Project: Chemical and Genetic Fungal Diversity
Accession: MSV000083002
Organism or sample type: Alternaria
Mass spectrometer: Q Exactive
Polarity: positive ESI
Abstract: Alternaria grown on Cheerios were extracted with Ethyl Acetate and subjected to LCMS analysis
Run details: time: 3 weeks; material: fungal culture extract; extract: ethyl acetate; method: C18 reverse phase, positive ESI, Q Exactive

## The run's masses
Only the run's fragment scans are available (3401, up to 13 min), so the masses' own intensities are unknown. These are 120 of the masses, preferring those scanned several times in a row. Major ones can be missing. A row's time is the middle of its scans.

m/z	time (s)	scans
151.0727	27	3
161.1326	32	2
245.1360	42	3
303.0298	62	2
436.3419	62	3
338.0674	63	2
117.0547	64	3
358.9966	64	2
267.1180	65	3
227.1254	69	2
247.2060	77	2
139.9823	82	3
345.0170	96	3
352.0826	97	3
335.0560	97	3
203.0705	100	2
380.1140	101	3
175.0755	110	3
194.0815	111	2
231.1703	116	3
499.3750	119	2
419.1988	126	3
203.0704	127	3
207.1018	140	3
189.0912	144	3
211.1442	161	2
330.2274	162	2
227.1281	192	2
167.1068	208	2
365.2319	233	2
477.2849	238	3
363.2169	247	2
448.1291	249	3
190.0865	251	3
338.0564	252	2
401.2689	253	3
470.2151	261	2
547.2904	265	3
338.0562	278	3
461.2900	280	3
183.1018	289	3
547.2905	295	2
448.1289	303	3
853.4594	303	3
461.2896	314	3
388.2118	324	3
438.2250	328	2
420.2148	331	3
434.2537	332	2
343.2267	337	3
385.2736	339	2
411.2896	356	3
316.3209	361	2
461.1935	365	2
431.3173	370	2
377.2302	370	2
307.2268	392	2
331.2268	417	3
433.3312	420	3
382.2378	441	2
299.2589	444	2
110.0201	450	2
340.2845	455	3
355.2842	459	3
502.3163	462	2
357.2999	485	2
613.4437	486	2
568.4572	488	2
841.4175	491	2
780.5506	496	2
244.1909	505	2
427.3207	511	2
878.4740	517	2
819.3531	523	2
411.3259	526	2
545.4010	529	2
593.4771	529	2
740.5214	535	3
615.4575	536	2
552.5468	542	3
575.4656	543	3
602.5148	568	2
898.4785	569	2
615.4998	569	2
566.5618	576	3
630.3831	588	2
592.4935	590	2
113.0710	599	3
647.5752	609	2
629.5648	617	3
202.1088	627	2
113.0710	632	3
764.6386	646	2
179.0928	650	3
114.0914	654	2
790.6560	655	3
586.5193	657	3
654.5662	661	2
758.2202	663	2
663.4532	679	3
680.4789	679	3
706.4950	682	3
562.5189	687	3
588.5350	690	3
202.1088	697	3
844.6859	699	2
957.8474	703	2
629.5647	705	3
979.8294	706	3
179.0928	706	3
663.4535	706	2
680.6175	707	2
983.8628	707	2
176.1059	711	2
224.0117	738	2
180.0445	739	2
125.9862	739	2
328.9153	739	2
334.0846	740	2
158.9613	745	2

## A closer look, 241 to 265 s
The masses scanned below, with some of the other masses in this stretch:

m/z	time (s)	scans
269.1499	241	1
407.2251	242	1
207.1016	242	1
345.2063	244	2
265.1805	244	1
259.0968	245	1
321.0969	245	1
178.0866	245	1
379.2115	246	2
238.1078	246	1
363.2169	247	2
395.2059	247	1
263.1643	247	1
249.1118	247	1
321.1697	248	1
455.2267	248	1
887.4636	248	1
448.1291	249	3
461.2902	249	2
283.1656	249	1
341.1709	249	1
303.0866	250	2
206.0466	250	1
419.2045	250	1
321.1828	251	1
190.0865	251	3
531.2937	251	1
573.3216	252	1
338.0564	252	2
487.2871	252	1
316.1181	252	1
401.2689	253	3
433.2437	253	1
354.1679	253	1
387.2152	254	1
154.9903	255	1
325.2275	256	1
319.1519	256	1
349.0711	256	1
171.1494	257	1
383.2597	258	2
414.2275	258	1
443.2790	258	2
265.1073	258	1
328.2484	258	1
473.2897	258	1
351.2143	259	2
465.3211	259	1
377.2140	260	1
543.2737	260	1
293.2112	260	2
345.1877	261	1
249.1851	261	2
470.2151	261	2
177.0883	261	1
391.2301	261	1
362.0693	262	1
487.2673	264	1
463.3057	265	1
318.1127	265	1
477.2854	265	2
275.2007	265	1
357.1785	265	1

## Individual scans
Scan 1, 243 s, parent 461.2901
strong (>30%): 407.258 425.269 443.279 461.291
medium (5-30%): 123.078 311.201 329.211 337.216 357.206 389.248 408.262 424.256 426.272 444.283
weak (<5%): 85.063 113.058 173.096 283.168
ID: C27H41O6+; most likely C27H40O6 as [M+H]+. No structure assigned. Likely class: Steroids and steroid derivatives.
Annotated peaks:
- 173.096 = C12H13O+
- 311.201 = C21H27O2+ loss of C6H14O4
- 329.211 = C21H29O3+ loss of C6H12O3
- 357.206 = C22H29O4+ loss of C5H12O2
- 389.248 = C27H33O2+
- 407.258 = C27H35O3+ loss of 3 H2O
- 425.269 = C27H37O4+ loss of 2 H2O
- 443.279 = C27H39O5+ loss of H2O
- 461.291 = C27H41O6+ (precursor)

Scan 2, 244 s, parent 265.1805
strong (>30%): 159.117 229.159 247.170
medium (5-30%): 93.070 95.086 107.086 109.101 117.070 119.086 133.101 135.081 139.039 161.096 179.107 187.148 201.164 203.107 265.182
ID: Ion formula C16H25O3+; adduct and structure open.
Annotated peaks:
- 93.070 = C7H9+ loss of C9H16O3
- 95.086 = C7H11+ loss of C9H14O3
- 107.086 = C8H11+ loss of C8H14O3
- 109.101 = C8H13+ loss of C8H12O3
- 117.070 = C9H9+ loss of C7H16O3
- 119.086 = C9H11+ loss of C7H14O3
- 133.101 = C10H13+ loss of C6H12O3
- 135.081 = C9H11O+ loss of C7H14O2
- 139.039 = C7H7O3+ loss of C9H18
- 159.117 = C12H15+ loss of C4H10O3
- 161.096 = C11H13O+ loss of C5H12O2
- 179.107 = C11H15O2+ loss of C5H10O
- 187.148 = C14H19+ loss of C2H6O3
- 201.164 = C15H21+ loss of CH2O2 + H2O
- 203.107 = C13H15O2+
- 229.159 = C16H21O+ loss of 2 H2O
- 247.170 = C16H23O2+ loss of H2O
- 265.182 = C16H25O3+ (precursor)

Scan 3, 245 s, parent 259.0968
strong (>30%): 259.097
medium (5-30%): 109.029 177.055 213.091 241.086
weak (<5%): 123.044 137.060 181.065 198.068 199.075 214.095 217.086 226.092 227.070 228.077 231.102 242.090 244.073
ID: C15H15O4+; most likely C15H14O4 as [M+H]+. No structure assigned.
Annotated peaks:
- 109.029 = C6H5O2+ loss of C9H10O2
- 123.044 = C7H7O2+ loss of C8H8O2
- 137.060 = C8H9O2+ loss of C7H6O2
- 177.055 = C10H9O3+ loss of C5H6O
- 181.065 = C13H9O+ loss of C2H6O3
- 198.068 = C13H10O2+•
- 199.075 = C13H11O2+ loss of C2H4O2
- 213.091 = C14H13O2+ loss of CH2O2
- 217.086 = C13H13O3+ loss of C2H2O
- 227.070 = C14H11O3+ loss of CH4O
- 231.102 = C14H15O3+ loss of CO
- 241.086 = C15H13O3+ loss of H2O
- 259.097 = C15H15O4+ (precursor)

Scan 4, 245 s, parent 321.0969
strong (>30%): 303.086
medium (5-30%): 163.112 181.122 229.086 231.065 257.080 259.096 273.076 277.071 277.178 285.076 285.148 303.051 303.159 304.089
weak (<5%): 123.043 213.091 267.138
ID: C16H17O7+; most likely C16H16O7 as [M+H]+. No structure assigned.
Annotated peaks:
- 229.086 = C14H13O3+ loss of C2H4O4
- 231.065 = C13H11O4+ loss of C3H6O3
- 257.080 = C15H13O4+ loss of CH2O2 + H2O
- 259.096 = C15H15O4+ loss of CH2O3
- 273.076 = C15H13O5+ loss of CH4O2
- 277.071 = C14H13O6+ loss of C2H4O
- 285.076 = C16H13O5+ loss of 2 H2O
- 303.086 = C16H15O6+ loss of H2O

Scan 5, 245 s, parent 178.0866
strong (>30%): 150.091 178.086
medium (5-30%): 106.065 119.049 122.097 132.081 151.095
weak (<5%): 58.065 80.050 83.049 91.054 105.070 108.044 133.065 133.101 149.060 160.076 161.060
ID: Ion formula C10H12NO2+; adduct and structure open. May be an in-source fragment.
Annotated peaks:
- 80.050 = C5H6N+ loss of C5H6O2
- 106.065 = C7H8N+ loss of C3H4O2
- 108.044 = C6H6NO+ loss of C4H6O
- 119.049 = C8H7O+ loss of C2H5NO
- 122.097 = C8H12N+ loss of C2O2
- 132.081 = C9H10N+ loss of CH2O2
- 133.065 = C9H9O+ loss of CH3NO
- 149.060 = C9H9O2+ loss of CH3N
- 150.091 = C9H12NO+ loss of CO
- 160.076 = C10H10NO+ loss of H2O
- 161.060 = C10H9O2+ loss of NH3
- 178.086 = C10H12NO2+ (precursor)

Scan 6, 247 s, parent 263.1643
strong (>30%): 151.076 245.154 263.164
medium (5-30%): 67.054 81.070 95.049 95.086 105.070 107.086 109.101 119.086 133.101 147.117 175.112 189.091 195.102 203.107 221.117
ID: Ion formula C16H23O3+; adduct and structure open.
Annotated peaks:
- 67.054 = C5H7+ loss of C11H16O3
- 81.070 = C6H9+ loss of C10H14O3
- 95.049 = C6H7O+ loss of C10H16O2
- 95.086 = C7H11+ loss of C9H12O3
- 105.070 = C8H9+ loss of C8H14O3
- 107.086 = C8H11+ loss of C8H12O3
- 109.101 = C8H13+ loss of C8H10O3
- 119.086 = C9H11+ loss of C7H12O3
- 133.101 = C10H13+ loss of C6H10O3
- 147.117 = C11H15+ loss of C5H8O3
- 151.076 = C9H11O2+ loss of C7H12O
- 175.112 = C12H15O+ loss of C4H8O2
- 189.091 = C12H13O2+ loss of C4H10O
- 195.102 = C11H15O3+ loss of C5H8
- 203.107 = C13H15O2+ loss of C3H8O
- 221.117 = C13H17O3+ loss of C3H6
- 245.154 = C16H21O2+ loss of H2O
- 263.164 = C16H23O3+ (precursor)

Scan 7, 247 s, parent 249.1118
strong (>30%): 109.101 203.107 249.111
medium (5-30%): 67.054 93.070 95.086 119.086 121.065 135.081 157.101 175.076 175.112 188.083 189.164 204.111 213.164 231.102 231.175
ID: C14H17O4+; most likely C14H16O4 as [M+H]+. No structure assigned.
Annotated peaks:
- 67.054 = C5H7+ loss of C9H10O4
- 93.070 = C7H9+ loss of C7H8O4
- 95.086 = C7H11+ loss of C7H6O4
- 109.101 = C8H13+ loss of C6H4O4
- 119.086 = C9H11+ loss of C5H6O4
- 121.065 = C8H9O+ loss of C6H8O3
- 135.081 = C9H11O+ loss of C5H6O3
- 157.101 = C12H13+ loss of C2H4O4
- 175.076 = C11H11O2+ loss of C3H6O2
- 175.112 = C12H15O+ loss of C2H2O3
- 203.107 = C13H15O2+ loss of CH2O2
- 231.102 = C14H15O3+ loss of H2O
- 249.111 = C14H17O4+ (precursor)

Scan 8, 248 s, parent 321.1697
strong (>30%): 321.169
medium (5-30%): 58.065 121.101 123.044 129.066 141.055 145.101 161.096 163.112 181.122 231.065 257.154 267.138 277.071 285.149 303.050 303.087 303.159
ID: Level 4: C18H24O5 | [M+H]+.
Annotated peaks:
- 123.044 = C7H7O2+ loss of C11H18O3
- 141.055 = C7H9O3+ loss of C11H16O2
- 145.101 = C11H13+ loss of C7H12O5
- 161.096 = C11H13O+ loss of C7H12O4
- 163.112 = C11H15O+ loss of C7H10O4
- 181.122 = C11H17O2+ loss of C7H8O3
- 257.154 = C17H21O2+ loss of CH2O2 + H2O
- 267.138 = C18H19O2+ loss of 3 H2O
- 285.149 = C18H21O3+ loss of 2 H2O
- 303.159 = C18H23O4+ loss of H2O
- 321.169 = C18H25O5+ (precursor)

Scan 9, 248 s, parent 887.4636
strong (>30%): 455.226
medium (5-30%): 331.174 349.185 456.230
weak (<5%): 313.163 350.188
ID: C44H64N8NaO10+; most likely C22H32N4O5 as [2M+Na]+. No structure assigned. This ion alone may not settle the call.
Annotated peaks:
- 313.163 = C15H22N4NaO2+

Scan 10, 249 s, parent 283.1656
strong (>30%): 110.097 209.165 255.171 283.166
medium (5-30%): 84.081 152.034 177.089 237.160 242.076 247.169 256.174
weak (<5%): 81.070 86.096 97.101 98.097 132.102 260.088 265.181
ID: C14H23N2O4+; most likely C14H22N2O4 as [M+H]+. No structure assigned. Likely class: Carboxylic acids and derivatives.
Annotated peaks:
- 84.081 = C5H10N+ loss of C9H13NO4
- 86.096 = C5H12N+ loss of C9H11NO4
- 110.097 = C7H12N+ loss of C7H11NO4
- 132.102 = C6H14NO2+ loss of C8H9NO2
- 152.034 = C7H6NO3+ loss of C7H17NO
- 209.165 = C12H21N2O+ loss of C2H2O3
- 237.160 = C13H21N2O2+ loss of CH2O2
- 255.171 = C13H23N2O3+ loss of CO
- 283.166 = C14H23N2O4+ (precursor)

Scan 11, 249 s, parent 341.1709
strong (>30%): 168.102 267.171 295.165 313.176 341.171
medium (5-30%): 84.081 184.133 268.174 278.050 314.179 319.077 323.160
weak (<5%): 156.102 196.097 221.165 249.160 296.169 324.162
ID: C16H25N2O6+; most likely C16H24N2O6 as [M+H]+. No structure assigned.
Annotated peaks:
- 84.081 = C5H10N+
- 156.102 = C8H14NO2+ loss of C8H11NO4
- 168.102 = C9H14NO2+ loss of C7H11NO4
- 184.133 = C10H18NO2+ loss of C6H7NO4
- 196.097 = C10H14NO3+ loss of C6H11NO3
- 221.165 = C13H21N2O+ loss of C3H4O5
- 249.160 = C14H21N2O2+ loss of C2H4O4
- 267.171 = C14H23N2O3+ loss of C2H2O3
- 295.165 = C15H23N2O4+ loss of CH2O2
- 313.176 = C15H25N2O5+ loss of CO
- 323.160 = C16H23N2O5+ loss of H2O
- 341.171 = C16H25N2O6+ (precursor)

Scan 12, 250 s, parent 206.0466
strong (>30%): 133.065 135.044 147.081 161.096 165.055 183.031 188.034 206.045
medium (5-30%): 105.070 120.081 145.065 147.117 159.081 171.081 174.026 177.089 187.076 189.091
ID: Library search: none. Formula: undetermined.

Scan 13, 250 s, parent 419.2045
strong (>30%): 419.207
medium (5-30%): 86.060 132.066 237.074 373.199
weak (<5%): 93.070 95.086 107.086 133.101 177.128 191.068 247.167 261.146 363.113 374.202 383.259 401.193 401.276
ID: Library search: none. Formula: undetermined. Neutral losses: H2O to 401.193, CH2O2 to 373.199. Small ions: 133.101 C10H13+, 132.066 C5H10NO3+, 107.086 C8H11+, 95.086 C7H11+, 93.070 C7H9+, 86.060 C4H8NO+.

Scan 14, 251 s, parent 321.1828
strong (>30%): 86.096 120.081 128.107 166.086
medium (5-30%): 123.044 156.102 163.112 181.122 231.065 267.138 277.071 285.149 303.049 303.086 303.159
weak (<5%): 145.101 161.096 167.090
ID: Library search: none. Formula: undetermined. Small ions: 166.086 C9H12NO2+, 163.112 C11H15O+, 156.102 C8H14NO2+, 128.107 C7H14NO+, 123.044 C7H7O2+, 120.081 C8H10N+, 86.096 C5H12N+. Possible markers: 120.081 (phenylalanine immonium), 86.096 (leucine or isoleucine immonium).

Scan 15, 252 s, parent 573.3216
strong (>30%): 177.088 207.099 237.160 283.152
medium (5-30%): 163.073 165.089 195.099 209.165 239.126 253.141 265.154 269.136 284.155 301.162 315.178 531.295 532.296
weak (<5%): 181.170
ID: Best ion formula, uncertain: C36H45O6+. This ion alone may not settle the call. Some main peaks are unassigned, so the spectrum may be mixed.

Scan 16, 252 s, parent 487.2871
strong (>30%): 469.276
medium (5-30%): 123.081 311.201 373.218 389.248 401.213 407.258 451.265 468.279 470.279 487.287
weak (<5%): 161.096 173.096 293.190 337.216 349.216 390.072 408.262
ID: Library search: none. Formula: undetermined. Neutral losses: H2O to 469.276. Small ions: 123.081 C8H11O+.

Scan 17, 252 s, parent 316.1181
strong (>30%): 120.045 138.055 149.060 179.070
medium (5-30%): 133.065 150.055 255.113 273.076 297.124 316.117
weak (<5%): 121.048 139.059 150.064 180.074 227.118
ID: C17H18NO5+; most likely C17H17NO5 as [M+H]+. No structure assigned.
Annotated peaks:
- 120.045 = C7H6NO+ loss of C10H12O4
- 133.065 = C9H9O+ loss of C8H9NO4
- 138.055 = C7H8NO2+ loss of C10H10O3
- 149.060 = C9H9O2+ loss of C8H9NO3
- 150.055 = C8H8NO2+ loss of C9H10O3
- 179.070 = C10H11O3+ loss of C7H7NO2
- 273.076 = C15H13O5+ loss of C2H5N
- 316.117 = C17H18NO5+ (precursor)

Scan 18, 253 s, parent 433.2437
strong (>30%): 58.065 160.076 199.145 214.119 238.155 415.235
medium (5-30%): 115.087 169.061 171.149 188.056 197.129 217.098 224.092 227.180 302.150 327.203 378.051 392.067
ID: Comes out with scan 9, and the two masses fit one molecule, C22H32N4O5, as [2M+Na]+ there and [M+H]+ here. Tentatively CC(C)CC1NC(=O)C(C)N(C)C(=O)CNC(=O)C(C(O)c2ccccc2)N(C)C1=O or a related isomer (C22H32N4O5, [M+H]+). Likely class: Carboxylic acids and derivatives.
Annotated peaks:
- 58.065 = C3H8N+
- 115.087 = C5H11N2O+
- 160.076 = C10H10NO+
- 169.061 = C7H9N2O3+
- 171.149 = C9H19N2O+
- 188.056 = C7H10NO5+
- 197.129 = C10H17N2O2+
- 199.145 = C10H19N2O2+
- 214.119 = C9H16N3O3+
- 217.098 = C12H13N2O2+
- 224.092 = C11H14NO4+
- 227.180 = C17H23+
- 238.155 = C12H20N3O2+ loss of C10H13NO3
- 302.150 = C16H20N3O3+ loss of C6H13NO2
- 327.203 = C15H27N4O4+ loss of C7H6O
- 415.235 = C22H31N4O4+ loss of H2O

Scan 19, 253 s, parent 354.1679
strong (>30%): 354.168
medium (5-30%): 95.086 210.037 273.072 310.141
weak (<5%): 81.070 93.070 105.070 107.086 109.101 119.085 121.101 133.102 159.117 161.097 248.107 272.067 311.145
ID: C19H25NNaO4+; most likely C19H25NO4 as [M+Na]+. No structure assigned.
Structure candidates for C19H25NO4 [M+Na]+, most likely first:
- 0.08 CC(O)C1NC(=O)C(=C(O)C2(C)C(C)C=CC3CCC=CC32)C1=O (in silico)
- 0.04 Solanopyrone C, CC1C=CC2CCCCC2C1c1cc(NCCO)c(C=O)c(=O)o1
- 0.88 something else
Annotated peaks:
- 81.070 = C6H9+
- 93.070 = C7H9+
- 95.086 = C7H11+
- 105.070 = C8H9+
- 107.086 = C8H11+
- 109.101 = C8H13+
- 119.085 = C9H11+
- 133.102 = C10H13+
- 159.117 = C12H15+ loss of C7H10NNaO4
- 161.097 = C11H13O+ loss of C8H12NNaO3
- 248.107 = C17H14NO+
- 310.141 = C17H21NNaO3+ loss of C2H4O
- 354.168 = C19H25NNaO4+ (precursor)

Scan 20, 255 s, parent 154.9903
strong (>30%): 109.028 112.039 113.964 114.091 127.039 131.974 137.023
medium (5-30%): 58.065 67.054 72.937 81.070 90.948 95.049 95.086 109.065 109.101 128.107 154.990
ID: Probably not a sample metabolite as such: iron adduct ion, FeC4H7N2O+. This scan alone may not settle the call.

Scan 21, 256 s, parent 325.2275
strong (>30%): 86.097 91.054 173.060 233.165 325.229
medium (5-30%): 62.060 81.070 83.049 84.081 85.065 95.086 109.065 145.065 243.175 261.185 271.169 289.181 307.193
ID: Likely Denatonium, CC[N+](CC)(CC(=O)Nc1c(C)cccc1C)Cc1ccccc1 (C21H29N2O, [M]+).
Structure candidates for C21H29N2O [M]+, most likely first:
- 0.78 Denatonium, CC[N+](CC)(CC(=O)Nc1c(C)cccc1C)Cc1ccccc1
- 0.22 something else
Annotated peaks:
- 62.060 = C2H8NO+
- 81.070 = C6H9+
- 83.049 = C5H7O+
- 84.081 = C5H10N+
- 85.065 = C5H9O+
- 86.097 = C5H12N+
- 91.054 = C7H7+ benzyl/tropylium
- 95.086 = C7H11+
- 109.065 = C7H9O+
- 145.065 = C10H9O+ loss of C11H20N2
- 233.165 = C14H21N2O+ loss of C7H8
- 243.175 = C17H23O+ loss of C4H6N2
- 307.193 = C21H25NO+•
- 325.229 = C21H29N2O+ (precursor)

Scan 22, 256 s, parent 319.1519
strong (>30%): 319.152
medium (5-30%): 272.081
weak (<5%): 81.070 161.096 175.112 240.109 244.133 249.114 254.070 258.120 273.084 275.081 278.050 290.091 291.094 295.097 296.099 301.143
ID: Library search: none. Formula: undetermined. Small ions: 81.070 C6H9+.

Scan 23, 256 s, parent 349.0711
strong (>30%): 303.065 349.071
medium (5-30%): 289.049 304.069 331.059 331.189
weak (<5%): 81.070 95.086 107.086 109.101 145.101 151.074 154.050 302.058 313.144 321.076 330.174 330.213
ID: C20H13O6+; most likely C20H12O6 as [M+H]+. No structure assigned.
Structure candidates for C20H12O6 [M+H]+, most likely first:
- 0.18 O=c1ccc2c3c4c(c(O)cc3c3ccc(O)c1c3-2)C(O)C1OC1C=4O
- 0.04 Daldinone B, O=C1C(O)c2c(O)cc3c(c2C2OC12)-c1ccc(O)c2c(O)ccc-3c12
- 0.04 Altertoxin III, O=C1c2c(O)ccc3c2C(c2ccc(O)c4c2C3C2OC2C4=O)C2OC12
- 0.04 O=C1c2c(O)ccc3c2C(C2OC12)C1c2c-3ccc(O)c2C(=O)C2OC21 (in silico)
- 0.70 something else
Annotated peaks:
- 303.065 = C19H11O4+ loss of CH2O2
- 321.076 = C19H13O5+ loss of CO
- 349.071 = C20H13O6+ (precursor)

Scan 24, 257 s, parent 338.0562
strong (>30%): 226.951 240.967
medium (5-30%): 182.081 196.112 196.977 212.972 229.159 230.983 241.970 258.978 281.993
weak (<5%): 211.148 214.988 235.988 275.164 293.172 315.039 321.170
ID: Likely inorganic or metal-containing ion.

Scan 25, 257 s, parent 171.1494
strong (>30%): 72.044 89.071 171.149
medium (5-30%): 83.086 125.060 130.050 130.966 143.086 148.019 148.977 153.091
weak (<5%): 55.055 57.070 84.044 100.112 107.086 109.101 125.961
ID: [M+H]+ of C9H18N2O; best candidate, uncertain: 3-Cyclohexyl-1,1-dimethylurea, CN(C)C(=O)NC1CCCCC1.
Structure candidates for C9H18N2O [M+H]+, most likely first:
- 0.51 3-Cyclohexyl-1,1-dimethylurea, CN(C)C(=O)NC1CCCCC1
- 0.49 something else
Annotated peaks:
- 55.055 = C4H7+ loss of C5H12N2O
- 57.070 = C4H9+ loss of C5H10N2O
- 72.044 = C3H6NO+ loss of C6H13N
- 83.086 = C6H11+ loss of C3H8N2O
- 84.044 = C4H6NO+ loss of C5H13N
- 89.071 = C3H9N2O+ loss of C6H10
- 100.112 = C6H14N+ loss of C3H5NO
- 107.086 = C8H11+
- 109.101 = C8H13+ loss of CH6N2O
- 171.149 = C9H19N2O+ (precursor)

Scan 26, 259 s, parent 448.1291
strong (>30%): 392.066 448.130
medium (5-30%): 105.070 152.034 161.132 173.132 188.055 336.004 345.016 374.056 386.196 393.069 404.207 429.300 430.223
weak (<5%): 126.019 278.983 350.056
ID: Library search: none. Tentative formulas, best first: C18H28NO8P2+, score 0.21. Neutral losses: C4H8 to 392.066. Small ions: 173.132 C13H17+, 161.132 C12H17+, 105.070 C8H9+.

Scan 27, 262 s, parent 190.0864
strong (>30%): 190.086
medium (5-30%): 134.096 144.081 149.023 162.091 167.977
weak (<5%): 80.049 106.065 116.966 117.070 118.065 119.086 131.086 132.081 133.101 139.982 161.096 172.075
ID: Ion formula C11H12NO2+; adduct and structure open.
Annotated peaks:
- 80.049 = C5H6N+ loss of C6H6O2
- 106.065 = C7H8N+ loss of C4H4O2
- 117.070 = C9H9+ loss of C2H3NO2
- 118.065 = C8H8N+ loss of C3H4O2
- 119.086 = C9H11+ loss of C2HNO2
- 131.086 = C10H11+ loss of CHNO2
- 132.081 = C9H10N+ loss of C2H2O2
- 134.096 = C9H12N+ loss of C2O2
- 144.081 = C10H10N+ loss of CH2O2
- 162.091 = C10H12NO+ loss of CO
- 172.075 = C11H10NO+ loss of H2O
- 190.086 = C11H12NO2+ (precursor)

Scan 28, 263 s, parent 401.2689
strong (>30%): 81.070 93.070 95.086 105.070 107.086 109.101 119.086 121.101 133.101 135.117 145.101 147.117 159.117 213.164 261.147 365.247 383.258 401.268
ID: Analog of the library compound (COC(=O)C1(C)CCC2(C)CCC3(C)C(=C2C1)CC(=O)C1C2(C)CCC(O)C(C)(C)C2CCC13C); mass difference -84.0939, -C6H12. Formula C25H36O4, [M+H]+. The formula is firmer than the structure.
Annotated peaks:
- 81.070 = C6H9+
- 93.070 = C7H9+
- 95.086 = C7H11+
- 105.070 = C8H9+
- 107.086 = C8H11+
- 109.101 = C8H13+
- 119.086 = C9H11+
- 133.101 = C10H13+
- 135.117 = C10H15+
- 145.101 = C11H13+
- 147.117 = C11H15+
- 159.117 = C12H15+
- 213.164 = C16H21+ loss of C9H16O4
- 401.268 = C25H37O4+ (precursor)

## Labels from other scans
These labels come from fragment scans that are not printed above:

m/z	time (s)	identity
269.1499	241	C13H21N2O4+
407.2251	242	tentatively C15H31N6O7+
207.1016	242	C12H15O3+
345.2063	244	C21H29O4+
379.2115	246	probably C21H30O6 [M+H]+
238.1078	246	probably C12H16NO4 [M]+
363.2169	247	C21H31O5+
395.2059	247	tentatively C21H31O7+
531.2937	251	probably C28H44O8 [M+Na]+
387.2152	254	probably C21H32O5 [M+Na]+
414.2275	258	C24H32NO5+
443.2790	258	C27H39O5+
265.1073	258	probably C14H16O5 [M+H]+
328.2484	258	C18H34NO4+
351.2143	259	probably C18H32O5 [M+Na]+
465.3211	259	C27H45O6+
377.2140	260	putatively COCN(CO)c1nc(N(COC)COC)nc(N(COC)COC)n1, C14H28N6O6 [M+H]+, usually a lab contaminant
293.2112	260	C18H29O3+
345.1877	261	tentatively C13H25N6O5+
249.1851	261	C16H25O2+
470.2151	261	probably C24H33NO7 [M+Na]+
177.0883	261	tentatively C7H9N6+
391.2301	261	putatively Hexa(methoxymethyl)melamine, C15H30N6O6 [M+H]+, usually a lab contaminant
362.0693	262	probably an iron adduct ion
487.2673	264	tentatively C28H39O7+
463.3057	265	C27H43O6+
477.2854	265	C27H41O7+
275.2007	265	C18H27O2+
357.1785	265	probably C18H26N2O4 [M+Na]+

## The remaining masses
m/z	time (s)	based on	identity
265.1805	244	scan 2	C16H25O3+
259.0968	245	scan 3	probably C15H14O4 [M+H]+
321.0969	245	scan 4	probably C16H16O7 [M+H]+
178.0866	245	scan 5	C10H12NO2+
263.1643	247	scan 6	C16H23O3+
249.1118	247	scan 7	probably C14H16O4 [M+H]+
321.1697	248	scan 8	probably C18H24O5 [M+H]+
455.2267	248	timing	probably [M+Na]+ of the molecule that gives 433.2437 (C22H32N4O5)
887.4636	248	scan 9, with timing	probably [2M+Na]+ of the molecule that gives 433.2437 (C22H32N4O5)
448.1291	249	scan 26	unassigned
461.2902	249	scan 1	probably C27H40O6 [M+H]+
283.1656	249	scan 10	probably C14H22N2O4 [M+H]+
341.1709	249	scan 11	probably C16H24N2O6 [M+H]+
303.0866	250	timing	probably [M+H-H2O]+ of the molecule that gives 321.0969 (C16H16O7)
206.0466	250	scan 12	unassigned
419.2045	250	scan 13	unassigned
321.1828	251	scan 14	unassigned
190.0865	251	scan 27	C11H12NO2+
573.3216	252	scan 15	tentatively C36H45O6+ (the spectrum may be mixed)
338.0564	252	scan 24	probably an inorganic or metal-containing ion
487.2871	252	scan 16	unassigned
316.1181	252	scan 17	probably C17H17NO5 [M+H]+
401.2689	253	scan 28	probably C25H36O4 [M+H]+
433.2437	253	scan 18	tentatively CC(C)CC1NC(=O)C(C)N(C)C(=O)CNC(=O)C(C(O)c2ccccc2)N(C)C1=O or an isomer, C22H32N4O5 [M+H]+
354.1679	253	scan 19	probably C19H25NO4 [M+Na]+
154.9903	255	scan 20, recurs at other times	probably an iron adduct ion (perhaps background, or a peak's tail)
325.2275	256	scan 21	likely Denatonium, C21H29N2O [M]+, usually a lab contaminant
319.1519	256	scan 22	unassigned
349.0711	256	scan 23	probably C20H12O6 [M+H]+
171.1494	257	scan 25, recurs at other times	tentatively 3-Cyclohexyl-1,1-dimethylurea, C9H18N2O [M+H]+ (perhaps background, or a peak's tail)
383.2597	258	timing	probably [M+H-H2O]+ of the molecule that gives 401.2689 (C25H36O4)
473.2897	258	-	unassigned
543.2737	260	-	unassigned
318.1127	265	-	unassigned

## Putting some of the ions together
- At 245 s, 2 masses probably come from one molecule, C16H16O7: 321.0969 [M+H]+ and 303.0866 [M+H-H2O]+.
- At 253 s, 2 masses probably come from one molecule, C25H36O4: 401.2689 [M+H]+ and 383.2597 [M+H-H2O]+.
- At 253 s, 3 masses probably come from one molecule, tentatively CC(C)CC1NC(=O)C(C)N(C)C(=O)CNC(=O)C(C(O)c2ccccc2)N(C)C1=O or an isomer (C22H32N4O5): 433.2437 [M+H]+, 455.2267 [M+Na]+ and 887.4636 [2M+Na]+.